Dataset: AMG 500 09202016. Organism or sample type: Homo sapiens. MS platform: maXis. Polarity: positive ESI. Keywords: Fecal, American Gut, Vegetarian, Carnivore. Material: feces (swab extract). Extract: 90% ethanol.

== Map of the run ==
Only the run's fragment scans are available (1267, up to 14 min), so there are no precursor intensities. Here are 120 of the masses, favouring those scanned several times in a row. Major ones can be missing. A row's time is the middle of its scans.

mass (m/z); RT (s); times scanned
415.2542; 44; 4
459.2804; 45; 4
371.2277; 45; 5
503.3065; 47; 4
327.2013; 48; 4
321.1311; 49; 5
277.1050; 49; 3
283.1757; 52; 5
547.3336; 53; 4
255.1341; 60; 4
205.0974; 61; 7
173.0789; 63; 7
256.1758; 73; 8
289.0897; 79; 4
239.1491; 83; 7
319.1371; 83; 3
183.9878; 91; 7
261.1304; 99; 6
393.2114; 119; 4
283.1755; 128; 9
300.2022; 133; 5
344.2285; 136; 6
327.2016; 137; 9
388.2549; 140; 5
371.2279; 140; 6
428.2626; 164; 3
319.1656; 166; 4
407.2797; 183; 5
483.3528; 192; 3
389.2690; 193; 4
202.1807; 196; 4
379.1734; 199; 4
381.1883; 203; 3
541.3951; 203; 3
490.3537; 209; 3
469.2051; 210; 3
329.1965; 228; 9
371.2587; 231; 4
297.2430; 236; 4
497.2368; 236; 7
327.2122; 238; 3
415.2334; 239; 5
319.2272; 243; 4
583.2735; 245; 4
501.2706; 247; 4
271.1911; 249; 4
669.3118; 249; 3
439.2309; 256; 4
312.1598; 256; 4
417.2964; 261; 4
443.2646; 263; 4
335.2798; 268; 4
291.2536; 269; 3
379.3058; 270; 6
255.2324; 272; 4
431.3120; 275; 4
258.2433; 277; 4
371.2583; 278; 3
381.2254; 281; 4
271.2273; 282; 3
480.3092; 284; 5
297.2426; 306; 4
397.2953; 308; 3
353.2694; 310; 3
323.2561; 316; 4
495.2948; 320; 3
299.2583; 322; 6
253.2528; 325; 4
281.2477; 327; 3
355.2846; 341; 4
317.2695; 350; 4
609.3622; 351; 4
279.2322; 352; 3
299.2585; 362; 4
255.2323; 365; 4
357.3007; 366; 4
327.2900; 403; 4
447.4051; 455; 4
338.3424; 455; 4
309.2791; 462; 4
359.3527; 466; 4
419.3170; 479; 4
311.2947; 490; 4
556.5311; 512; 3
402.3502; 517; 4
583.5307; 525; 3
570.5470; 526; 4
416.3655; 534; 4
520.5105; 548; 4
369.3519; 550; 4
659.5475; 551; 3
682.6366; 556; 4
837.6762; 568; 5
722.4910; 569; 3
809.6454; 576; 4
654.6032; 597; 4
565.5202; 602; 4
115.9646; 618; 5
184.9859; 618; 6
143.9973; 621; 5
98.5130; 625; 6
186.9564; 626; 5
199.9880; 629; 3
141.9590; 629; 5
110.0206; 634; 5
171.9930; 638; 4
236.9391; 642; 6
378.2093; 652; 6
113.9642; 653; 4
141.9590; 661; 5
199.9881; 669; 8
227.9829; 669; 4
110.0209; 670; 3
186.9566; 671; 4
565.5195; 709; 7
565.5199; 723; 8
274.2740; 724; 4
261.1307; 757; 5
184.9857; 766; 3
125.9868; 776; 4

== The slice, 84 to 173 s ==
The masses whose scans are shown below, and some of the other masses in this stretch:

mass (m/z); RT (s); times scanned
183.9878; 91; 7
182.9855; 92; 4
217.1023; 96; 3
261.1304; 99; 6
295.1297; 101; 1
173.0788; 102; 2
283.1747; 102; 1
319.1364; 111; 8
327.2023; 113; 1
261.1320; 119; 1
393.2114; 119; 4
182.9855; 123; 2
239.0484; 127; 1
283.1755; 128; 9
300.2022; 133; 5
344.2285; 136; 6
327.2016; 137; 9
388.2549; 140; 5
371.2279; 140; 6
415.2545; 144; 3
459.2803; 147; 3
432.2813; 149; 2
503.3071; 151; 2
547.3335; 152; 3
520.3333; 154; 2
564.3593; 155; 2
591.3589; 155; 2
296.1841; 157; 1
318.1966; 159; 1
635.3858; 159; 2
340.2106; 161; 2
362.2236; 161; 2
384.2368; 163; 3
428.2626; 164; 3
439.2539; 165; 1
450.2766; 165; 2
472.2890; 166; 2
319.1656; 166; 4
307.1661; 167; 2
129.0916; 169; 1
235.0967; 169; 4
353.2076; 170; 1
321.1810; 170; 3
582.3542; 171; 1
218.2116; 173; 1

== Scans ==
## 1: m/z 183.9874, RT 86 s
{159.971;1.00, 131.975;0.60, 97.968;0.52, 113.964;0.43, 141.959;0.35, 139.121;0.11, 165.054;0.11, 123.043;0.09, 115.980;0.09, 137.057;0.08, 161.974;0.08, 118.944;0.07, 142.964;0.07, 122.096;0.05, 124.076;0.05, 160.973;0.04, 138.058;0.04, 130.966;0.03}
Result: Likely inorganic or metal-containing ion. Estimated probability 0.80.

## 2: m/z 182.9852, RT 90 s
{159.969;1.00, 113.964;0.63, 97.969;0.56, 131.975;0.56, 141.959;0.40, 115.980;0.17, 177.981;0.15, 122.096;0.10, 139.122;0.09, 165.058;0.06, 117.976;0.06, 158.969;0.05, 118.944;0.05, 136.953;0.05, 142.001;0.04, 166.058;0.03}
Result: Likely inorganic or metal-containing ion. Estimated probability 0.80.

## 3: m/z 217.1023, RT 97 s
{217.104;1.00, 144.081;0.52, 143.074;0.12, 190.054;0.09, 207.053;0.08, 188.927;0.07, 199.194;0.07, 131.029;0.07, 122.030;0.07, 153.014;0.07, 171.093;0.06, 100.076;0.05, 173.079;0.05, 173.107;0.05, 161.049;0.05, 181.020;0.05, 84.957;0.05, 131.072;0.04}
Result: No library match. No formula scored well. Small ions: 100.076 C5H10NO+.

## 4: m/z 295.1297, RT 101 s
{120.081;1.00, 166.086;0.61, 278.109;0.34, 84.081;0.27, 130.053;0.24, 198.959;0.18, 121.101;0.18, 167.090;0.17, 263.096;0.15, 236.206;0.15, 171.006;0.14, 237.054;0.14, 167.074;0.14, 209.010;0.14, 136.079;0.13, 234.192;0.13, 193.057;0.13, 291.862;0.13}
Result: [M+H]+ of C14H18N2O5; best candidate, uncertain: Glutamylphenylalanine, NC(CCC(=O)NC(Cc1ccccc1)C(=O)O)C(=O)O.

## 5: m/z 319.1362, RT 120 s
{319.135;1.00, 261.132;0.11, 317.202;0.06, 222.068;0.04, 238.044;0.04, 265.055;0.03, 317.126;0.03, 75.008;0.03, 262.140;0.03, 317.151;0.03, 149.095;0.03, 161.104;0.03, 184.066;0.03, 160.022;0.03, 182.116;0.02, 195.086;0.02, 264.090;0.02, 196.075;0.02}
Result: Ion formula probably C12H24NaO8+.

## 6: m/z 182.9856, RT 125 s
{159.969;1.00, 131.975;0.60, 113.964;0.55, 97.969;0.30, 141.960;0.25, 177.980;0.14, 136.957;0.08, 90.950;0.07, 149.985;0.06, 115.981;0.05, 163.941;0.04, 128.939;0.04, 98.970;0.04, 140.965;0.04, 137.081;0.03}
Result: Likely inorganic or metal-containing ion. Estimated probability 0.80.

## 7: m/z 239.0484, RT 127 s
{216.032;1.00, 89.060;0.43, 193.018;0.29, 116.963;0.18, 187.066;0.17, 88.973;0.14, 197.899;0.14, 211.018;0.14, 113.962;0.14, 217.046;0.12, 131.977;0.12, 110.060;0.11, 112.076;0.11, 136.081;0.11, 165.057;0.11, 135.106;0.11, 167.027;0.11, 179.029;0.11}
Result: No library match. No formula scored well. Mass differences fit C2H4 to 211.018, C2H4O2 to 179.029. Small ions: 112.076 C6H10NO+.

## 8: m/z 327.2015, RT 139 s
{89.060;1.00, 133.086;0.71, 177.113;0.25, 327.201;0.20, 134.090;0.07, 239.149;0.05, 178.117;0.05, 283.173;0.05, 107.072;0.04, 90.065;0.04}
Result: heptaethylene glycol, OCCOCCOCCOCCOCCOCCOCCO or a close isomer (C14H30O8, [M+H]+). Estimated probability 0.98.
Fragment ions:
89.060: C4H9O2+
133.086: C6H13O3+
177.113: C8H17O4+
239.149: C10H23O6+
327.201: C14H31O8+ precursor
Ranked candidates for C14H30O8 [M+H]+:
0.48 heptaethylene glycol, OCCOCCOCCOCCOCCOCCOCCO
0.52 none of these

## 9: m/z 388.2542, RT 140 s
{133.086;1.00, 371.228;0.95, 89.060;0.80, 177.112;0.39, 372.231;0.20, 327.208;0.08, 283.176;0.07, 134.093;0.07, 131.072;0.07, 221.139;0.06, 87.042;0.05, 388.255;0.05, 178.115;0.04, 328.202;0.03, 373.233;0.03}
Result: [M+NH4]+ of C16H34O9, probably Octaethylene glycol, OCCOCCOCCOCCOCCOCCOCCOCCO. Estimated probability 0.89.
Fragment ions:
89.060: C4H9O2+ from *CCOCCO
133.086: C6H13O3+ from *CCOCCOCCO
177.112: C8H17O4+ from *CCOCCOCCOCCO
283.176: C12H27O7+ from *OCCOCCOCCOCCOCCOCCO
371.228: C16H35O9+
388.255: C16H38NO9+ precursor
Ranked candidates for C16H34O9 [M+NH4]+:
0.89 Octaethylene glycol, OCCOCCOCCOCCOCCOCCOCCOCCO
0.11 none of these

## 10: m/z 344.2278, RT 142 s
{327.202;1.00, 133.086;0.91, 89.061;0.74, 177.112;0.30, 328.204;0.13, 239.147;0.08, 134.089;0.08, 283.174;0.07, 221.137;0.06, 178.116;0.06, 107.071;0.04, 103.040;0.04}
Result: Elutes with scan 8, and together they fit one molecule, C14H30O8, as [M+H]+ there and [M+NH4]+ here. [M+NH4]+ of C14H30O8; best candidate, uncertain: heptaethylene glycol, OCCOCCOCCOCCOCCOCCOCCO. Estimated probability 0.56. Likely class: Organooxygen compounds.
Fragment ions:
89.061: C4H9O2+
107.071: C4H11O3+
133.086: C6H13O3+
177.112: C8H17O4+
327.202: C14H31O8+
Ranked candidates for C14H30O8 [M+NH4]+:
0.56 heptaethylene glycol, OCCOCCOCCOCCOCCOCCOCCO
0.44 none of these

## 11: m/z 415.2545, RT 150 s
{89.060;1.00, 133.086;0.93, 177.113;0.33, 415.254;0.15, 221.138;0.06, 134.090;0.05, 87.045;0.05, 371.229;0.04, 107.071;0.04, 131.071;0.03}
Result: Level 2: Nonaethylene glycol | C18H38O10 | [M+H]+ | OCCOCCOCCOCCOCCOCCOCCOCCOCCO.
Fragment ions:
87.045: C4H7O2+
89.060: C4H9O2+ from *CCOCCO
107.071: C4H11O3+ from *OCCOCCO
131.071: C6H11O3+
133.086: C6H13O3+ from *CCOCCOCCO
177.113: C8H17O4+ from *CCOCCOCCOCCO
221.138: C10H21O5+ from *CCOCCOCCOCCOCCO
371.229: C16H35O9+
415.254: C18H39O10+ precursor

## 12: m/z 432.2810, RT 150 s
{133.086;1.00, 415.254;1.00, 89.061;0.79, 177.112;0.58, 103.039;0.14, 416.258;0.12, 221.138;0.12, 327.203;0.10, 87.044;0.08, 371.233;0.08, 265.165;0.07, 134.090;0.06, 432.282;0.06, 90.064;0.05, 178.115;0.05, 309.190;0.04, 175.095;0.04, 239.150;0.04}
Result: Appears at about the same time as scan 11, and together they fit one molecule, C18H38O10, as [M+H]+ there and [M+NH4]+ here. [M+NH4]+ of C18H38O10, probably Nonaethylene glycol, OCCOCCOCCOCCOCCOCCOCCOCCOCCO. Estimated probability 0.85.
Fragment ions:
87.044: C4H7O2+
89.061: C4H9O2+ from *CCOCCO
103.039: C4H7O3+
133.086: C6H13O3+ from *CCOCCOCCO
177.112: C8H17O4+ from *CCOCCOCCOCCO
221.138: C10H21O5+ from *CCOCCOCCOCCOCCO
327.203: C14H31O8+ from *OCCOCCOCCOCCOCCOCCOCCO
415.254: C18H39O10+
432.282: C18H42NO10+ precursor
Ranked candidates for C18H38O10 [M+NH4]+:
0.85 Nonaethylene glycol, OCCOCCOCCOCCOCCOCCOCCOCCOCCO
0.15 none of these

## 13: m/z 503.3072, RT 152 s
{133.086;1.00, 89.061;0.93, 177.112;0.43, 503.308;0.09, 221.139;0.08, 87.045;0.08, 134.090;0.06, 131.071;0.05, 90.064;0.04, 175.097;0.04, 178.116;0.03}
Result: C22H46O12, seen as [M+H]+. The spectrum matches undecaethylene glycol, C(CO)OCCOCCOCCOCCOCCOCCOCCOCCOCCOCCO (MSI level 2).
Fragment ions:
87.045: C4H7O2+
89.061: C4H9O2+ from *CCOCCO
131.071: C6H11O3+
133.086: C6H13O3+ from *CCOCCOCCO
175.097: C8H15O4+
177.112: C8H17O4+ from *CCOCCOCCOCCO
221.139: C10H21O5+ from *CCOCCOCCOCCOCCO
503.308: C22H47O12+ precursor

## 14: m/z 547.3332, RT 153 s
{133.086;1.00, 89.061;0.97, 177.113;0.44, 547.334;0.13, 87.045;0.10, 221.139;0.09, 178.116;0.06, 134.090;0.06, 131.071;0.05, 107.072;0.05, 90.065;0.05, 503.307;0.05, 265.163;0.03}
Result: The ion is C24H51O13+. Estimated probability 0.99.
Fragment ions:
89.061: C4H9O2+
131.071: C6H11O3+
133.086: C6H13O3+
177.113: C8H17O4+
221.139: C10H21O5+
503.307: C22H47O12+
547.334: C24H51O13+ precursor

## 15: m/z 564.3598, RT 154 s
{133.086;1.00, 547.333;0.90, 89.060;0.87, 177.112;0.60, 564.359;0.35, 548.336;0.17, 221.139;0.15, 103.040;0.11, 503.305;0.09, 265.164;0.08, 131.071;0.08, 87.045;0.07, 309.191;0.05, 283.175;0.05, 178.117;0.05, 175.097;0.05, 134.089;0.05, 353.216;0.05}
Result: Tentative: dodecaethylene glycol (C24H50O13, [M+NH4]+), OCCOCCOCCOCCOCCOCCOCCOCCOCCOCCOCCOCCO, or a close isomer.
Fragment ions:
89.060: C4H9O2+
131.071: C6H11O3+
133.086: C6H13O3+
175.097: C8H15O4+
177.112: C8H17O4+
221.139: C10H21O5+
265.164: C12H25O6+
309.191: C14H29O7+
547.333: C24H51O13+
564.359: C24H54NO13+ precursor

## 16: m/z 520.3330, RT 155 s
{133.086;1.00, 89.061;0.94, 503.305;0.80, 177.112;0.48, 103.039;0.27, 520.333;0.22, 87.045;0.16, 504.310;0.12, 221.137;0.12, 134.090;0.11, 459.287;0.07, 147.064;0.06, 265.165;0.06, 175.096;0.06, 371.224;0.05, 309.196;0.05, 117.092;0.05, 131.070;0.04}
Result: Comes out with scan 13, and together they fit one molecule, C22H46O12, as [M+H]+ there and [M+NH4]+ here. [M+NH4]+ of C22H46O12, probably undecaethylene glycol, OCCOCCOCCOCCOCCOCCOCCOCCOCCOCCOCCO. A better scan would help confirm this. Estimated probability 0.78.
Fragment ions:
87.045: C4H7O2+
89.061: C4H9O2+ from *CCOCCO
103.039: C4H7O3+
117.092: C6H13O2+
131.070: C6H11O3+
133.086: C6H13O3+ from *CCOCCOCCO
177.112: C8H17O4+ from *CCOCCOCCOCCO
265.165: C12H25O6+ from *CCOCCOCCOCCOCCOCCO
520.333: C22H50NO12+ precursor
Ranked candidates for C22H46O12 [M+NH4]+:
0.78 undecaethylene glycol, OCCOCCOCCOCCOCCOCCOCCOCCOCCOCCOCCO
0.22 none of these

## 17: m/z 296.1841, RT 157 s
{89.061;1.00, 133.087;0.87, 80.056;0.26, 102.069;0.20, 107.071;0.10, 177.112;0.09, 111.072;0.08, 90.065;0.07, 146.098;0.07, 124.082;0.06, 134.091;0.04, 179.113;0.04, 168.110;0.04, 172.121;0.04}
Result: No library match. No formula scored well. Small ions: 133.087 C6H13O3+, 107.071 C4H11O3+. Often a marker: 133.087 (polyethylene glycol unit); isomers are possible.

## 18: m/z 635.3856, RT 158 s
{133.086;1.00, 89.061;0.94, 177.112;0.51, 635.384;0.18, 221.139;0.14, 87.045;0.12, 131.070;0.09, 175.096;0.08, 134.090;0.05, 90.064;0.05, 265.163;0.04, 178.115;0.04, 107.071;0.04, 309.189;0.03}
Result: [M+H]+ of C28H58O15, probably HO-PEG14-OH, OCCOCCOCCOCCOCCOCCOCCOCCOCCOCCOCCOCCOCCOCCO. Estimated probability 0.81. Likely class: Organooxygen compounds.
Fragment ions:
87.045: C4H7O2+
89.061: C4H9O2+ from *CCOCCO
131.070: C6H11O3+
133.086: C6H13O3+ from *CCOCCOCCO
175.096: C8H15O4+
177.112: C8H17O4+ from *CCOCCOCCOCCO
221.139: C10H21O5+ from *CCOCCOCCOCCOCCO
635.384: C28H59O15+ precursor
Ranked candidates for C28H58O15 [M+H]+:
0.81 HO-PEG14-OH, OCCOCCOCCOCCOCCOCCOCCOCCOCCOCCOCCOCCOCCOCCO
0.19 none of these

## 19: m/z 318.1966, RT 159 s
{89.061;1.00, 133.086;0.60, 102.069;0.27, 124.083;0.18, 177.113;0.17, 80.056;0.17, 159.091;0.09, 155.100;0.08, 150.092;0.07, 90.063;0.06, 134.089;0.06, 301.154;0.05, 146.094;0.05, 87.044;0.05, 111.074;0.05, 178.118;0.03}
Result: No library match. No formula scored well. Small ions: 89.061 C4H9O2+. Often a marker: 89.061 (polyethylene glycol unit); isomers are possible.

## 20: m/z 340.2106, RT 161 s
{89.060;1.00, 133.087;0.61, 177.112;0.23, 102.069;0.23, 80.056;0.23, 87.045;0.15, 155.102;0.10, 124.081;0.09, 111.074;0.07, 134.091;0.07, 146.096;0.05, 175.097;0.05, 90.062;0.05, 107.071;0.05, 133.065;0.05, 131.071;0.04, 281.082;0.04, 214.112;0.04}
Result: Ion formula probably C18H30NO5+. A better scan would help confirm this. Estimated probability 0.70.
Fragment ions:
87.045: C4H7O2+
107.071: C4H11O3+
133.065: C9H9O+
175.097: C8H15O4+

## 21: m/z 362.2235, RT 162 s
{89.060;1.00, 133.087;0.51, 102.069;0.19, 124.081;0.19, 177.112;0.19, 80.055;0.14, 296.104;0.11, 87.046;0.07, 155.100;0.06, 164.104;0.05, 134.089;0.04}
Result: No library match. No formula scored well. Small ions: 133.087 C6H13O3+, 89.060 C4H9O2+. Often a marker: 133.087 (polyethylene glycol unit), 89.060 (polyethylene glycol unit); isomers are possible.

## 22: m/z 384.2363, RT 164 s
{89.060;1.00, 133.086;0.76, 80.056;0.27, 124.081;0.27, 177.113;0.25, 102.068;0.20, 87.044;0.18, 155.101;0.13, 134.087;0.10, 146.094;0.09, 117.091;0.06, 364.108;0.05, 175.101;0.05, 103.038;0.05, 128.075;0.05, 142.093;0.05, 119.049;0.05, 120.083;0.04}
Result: Ion formula probably C20H34NO6+. A better scan would help confirm this. Estimated probability 0.70.
Fragment ions:
87.044: C4H7O2+
89.060: C4H9O2+
117.091: C6H13O2+
119.049: C8H7O+
133.086: C6H13O3+
177.113: C8H17O4+

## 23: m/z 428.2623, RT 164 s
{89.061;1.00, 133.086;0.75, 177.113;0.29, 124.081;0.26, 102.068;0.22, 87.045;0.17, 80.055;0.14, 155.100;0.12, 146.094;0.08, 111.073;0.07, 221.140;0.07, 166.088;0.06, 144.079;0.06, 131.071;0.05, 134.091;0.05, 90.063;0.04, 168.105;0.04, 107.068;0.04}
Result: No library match. Ranked ion formulas (unconfirmed): C20H39NNaO7+ 0.14. Small ions: 133.086 C6H13O3+, 131.071 C6H11O3+, 89.061 C4H9O2+, 87.045 C4H7O2+. Often a marker: 133.086 (polyethylene glycol unit), 89.061 (polyethylene glycol unit); isomers are possible.

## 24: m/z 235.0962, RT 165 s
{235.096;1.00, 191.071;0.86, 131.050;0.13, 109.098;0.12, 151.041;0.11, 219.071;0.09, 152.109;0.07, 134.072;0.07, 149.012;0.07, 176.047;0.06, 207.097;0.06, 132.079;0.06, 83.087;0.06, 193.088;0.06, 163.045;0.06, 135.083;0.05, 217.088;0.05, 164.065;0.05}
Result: Ion C13H15O4+, likely [M+H]+ of C13H14O4; structure open. Estimated probability 0.80.
Fragment ions:
83.087: C6H11+
131.050: C9H7O+
191.071: C11H11O3+
235.096: C13H15O4+ precursor
Ranked candidates for C13H14O4 [M+H]+:
0.22 7-hydroxy-2-[(2S)-2-hydroxypropyl]-5-methylchromen-4-one, Cc1cc(O)cc2oc(CC(C)O)cc(=O)c12
0.07 5,6-dimethoxy-2,2-dimethylindene-1,3-dione, COc1cc2c(cc1OC)C(=O)C(C)(C)C2=O
0.05 5-Hydroxy-2-(2-hydroxypropyl)-7-methyl-4H-chromen-4-one, Cc1cc(O)c2c(=O)cc(CC(C)O)oc2c1
0.66 none of these

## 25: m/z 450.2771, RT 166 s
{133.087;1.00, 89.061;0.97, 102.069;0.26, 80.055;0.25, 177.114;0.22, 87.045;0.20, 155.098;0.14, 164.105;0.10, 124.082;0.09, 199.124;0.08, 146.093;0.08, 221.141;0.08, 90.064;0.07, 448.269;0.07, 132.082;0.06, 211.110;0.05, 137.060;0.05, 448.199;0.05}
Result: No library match. No formula scored well. Small ions: 146.093 C5H12N3O2+, 133.087 C6H13O3+, 87.045 C4H7O2+. Often a marker: 133.087 (polyethylene glycol unit); isomers are possible.

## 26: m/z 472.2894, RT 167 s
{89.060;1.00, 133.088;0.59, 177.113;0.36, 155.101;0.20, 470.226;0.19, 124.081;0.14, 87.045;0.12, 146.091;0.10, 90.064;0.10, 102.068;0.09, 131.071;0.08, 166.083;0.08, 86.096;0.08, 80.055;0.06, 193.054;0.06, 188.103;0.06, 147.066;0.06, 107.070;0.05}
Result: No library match. No formula scored well. Small ions: 131.071 C6H11O3+, 89.060 C4H9O2+. Often a marker: 89.060 (polyethylene glycol unit); isomers are possible.

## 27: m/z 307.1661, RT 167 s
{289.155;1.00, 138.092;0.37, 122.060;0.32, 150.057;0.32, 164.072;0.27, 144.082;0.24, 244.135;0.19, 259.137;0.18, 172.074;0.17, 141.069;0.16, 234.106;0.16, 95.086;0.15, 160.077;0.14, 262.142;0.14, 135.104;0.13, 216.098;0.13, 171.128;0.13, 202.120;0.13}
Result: Ion formula probably C16H23N2O4+. A better scan would help confirm this. Estimated probability 0.77.
Fragment ions:
95.086: C7H11+
122.060: C7H8NO+
135.104: C9H13N+•
138.092: C8H12NO+
141.069: C11H9+
144.082: C10H10N+
160.077: C10H10NO+
289.155: C16H21N2O3+

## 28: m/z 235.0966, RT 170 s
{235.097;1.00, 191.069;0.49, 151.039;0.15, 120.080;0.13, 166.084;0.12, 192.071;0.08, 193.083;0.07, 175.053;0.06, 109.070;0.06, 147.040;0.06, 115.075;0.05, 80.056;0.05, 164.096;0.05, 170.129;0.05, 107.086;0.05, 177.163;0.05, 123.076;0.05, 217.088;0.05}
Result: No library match. No formula scored well. Small ions: 170.129 C8H16N3O+, 107.086 C8H11+.

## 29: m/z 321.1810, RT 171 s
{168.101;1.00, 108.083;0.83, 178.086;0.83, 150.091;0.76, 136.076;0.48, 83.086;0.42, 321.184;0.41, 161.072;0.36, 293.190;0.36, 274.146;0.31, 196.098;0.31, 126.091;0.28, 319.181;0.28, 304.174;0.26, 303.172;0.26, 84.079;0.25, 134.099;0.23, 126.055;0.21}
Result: Ion formula probably C17H25N2O4+.

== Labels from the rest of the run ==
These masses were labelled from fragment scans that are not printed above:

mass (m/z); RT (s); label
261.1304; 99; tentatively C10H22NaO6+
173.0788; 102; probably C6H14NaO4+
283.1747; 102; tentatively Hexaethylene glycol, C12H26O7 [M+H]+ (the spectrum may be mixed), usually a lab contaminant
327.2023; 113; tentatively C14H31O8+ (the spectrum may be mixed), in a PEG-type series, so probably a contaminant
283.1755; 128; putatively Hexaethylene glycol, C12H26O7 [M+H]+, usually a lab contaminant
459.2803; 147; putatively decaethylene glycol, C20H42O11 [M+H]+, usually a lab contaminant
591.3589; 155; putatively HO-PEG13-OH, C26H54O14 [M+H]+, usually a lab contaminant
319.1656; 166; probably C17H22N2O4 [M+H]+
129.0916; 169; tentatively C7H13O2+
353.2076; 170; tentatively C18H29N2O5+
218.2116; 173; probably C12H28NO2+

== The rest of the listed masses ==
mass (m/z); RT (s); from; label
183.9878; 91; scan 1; probably an inorganic or metal-containing ion
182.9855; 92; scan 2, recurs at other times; probably an inorganic or metal-containing ion (perhaps background, or a peak's tail)
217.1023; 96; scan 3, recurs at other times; unlabelled (perhaps background, or a peak's tail)
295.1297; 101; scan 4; tentatively Glutamylphenylalanine, C14H18N2O5 [M+H]+
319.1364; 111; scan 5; tentatively C12H24NaO8+
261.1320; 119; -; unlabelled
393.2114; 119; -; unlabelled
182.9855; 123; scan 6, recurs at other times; probably an inorganic or metal-containing ion (perhaps background, or a peak's tail)
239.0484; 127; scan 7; unlabelled
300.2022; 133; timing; probably [M+NH4]+ of the molecule that gives 283.1755 (putatively Hexaethylene glycol), usually a lab contaminant
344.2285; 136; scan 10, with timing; probably [M+NH4]+ of the molecule that gives 327.2016 (heptaethylene glycol or an isomer), usually a lab contaminant
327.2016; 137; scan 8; heptaethylene glycol or an isomer, C14H30O8 [M+H]+, usually a lab contaminant
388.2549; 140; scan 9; likely Octaethylene glycol, C16H34O9 [M+NH4]+, usually a lab contaminant
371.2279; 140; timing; probably [M+H]+ of the molecule that gives 388.2549 (likely Octaethylene glycol), usually a lab contaminant
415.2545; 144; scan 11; putatively Nonaethylene glycol, C18H38O10 [M+H]+, usually a lab contaminant
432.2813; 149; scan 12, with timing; probably [M+NH4]+ of the molecule that gives 415.2545 (putatively Nonaethylene glycol), usually a lab contaminant
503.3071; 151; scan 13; putatively undecaethylene glycol, C22H46O12 [M+H]+, usually a lab contaminant
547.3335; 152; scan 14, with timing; probably [M+H]+ of the molecule that gives 564.3593 (tentatively dodecaethylene glycol or an isomer), usually a lab contaminant
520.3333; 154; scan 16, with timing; probably [M+NH4]+ of the molecule that gives 503.3071 (putatively undecaethylene glycol), usually a lab contaminant
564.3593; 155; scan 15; tentatively dodecaethylene glycol or an isomer, C24H50O13 [M+NH4]+, usually a lab contaminant
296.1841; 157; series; probably an ethoxylated polymer, in a series 44.026 Da apart in neutral mass
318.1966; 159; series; probably an ethoxylated polymer, in a series 44.026 Da apart in neutral mass
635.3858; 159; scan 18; likely HO-PEG14-OH, C28H58O15 [M+H]+, usually a lab contaminant
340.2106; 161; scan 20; tentatively C18H30NO5+, in a PEG-type series, so probably a contaminant
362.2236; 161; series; probably an ethoxylated polymer, in a series 44.026 Da apart in neutral mass
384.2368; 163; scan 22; tentatively C20H34NO6+, in a PEG-type series, so probably a contaminant
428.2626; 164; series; probably an ethoxylated polymer, in a series 44.026 Da apart in neutral mass
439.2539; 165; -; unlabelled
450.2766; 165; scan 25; unlabelled
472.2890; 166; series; probably an ethoxylated polymer, in a series 44.026 Da apart in neutral mass
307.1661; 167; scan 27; tentatively C16H23N2O4+
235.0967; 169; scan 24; probably C13H14O4 [M+H]+
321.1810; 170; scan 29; tentatively C17H25N2O4+
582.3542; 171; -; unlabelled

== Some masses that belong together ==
- At 128 s, 2 masses probably come from one molecule, putatively Hexaethylene glycol (C12H26O7), usually a lab contaminant: 283.1755 [M+H]+ and 300.2022 [M+NH4]+.
- At 137 s, 2 masses probably come from one molecule, heptaethylene glycol or an isomer (C14H30O8), usually a lab contaminant: 327.2016 [M+H]+ and 344.2285 [M+NH4]+.
- At 140 s, 2 masses probably come from one molecule, likely Octaethylene glycol (C16H34O9), usually a lab contaminant: 388.2549 [M+NH4]+ and 371.2279 [M+H]+.
- At 144 s, 2 masses probably come from one molecule, putatively Nonaethylene glycol (C18H38O10), usually a lab contaminant: 415.2545 [M+H]+ and 432.2813 [M+NH4]+.
- At 151 s, 2 masses probably come from one molecule, putatively undecaethylene glycol (C22H46O12), usually a lab contaminant: 503.3071 [M+H]+ and 520.3333 [M+NH4]+.
- At 155 s, 2 masses probably come from one molecule, tentatively dodecaethylene glycol or an isomer (C24H50O13), usually a lab contaminant: 564.3593 [M+NH4]+ and 547.3335 [M+H]+.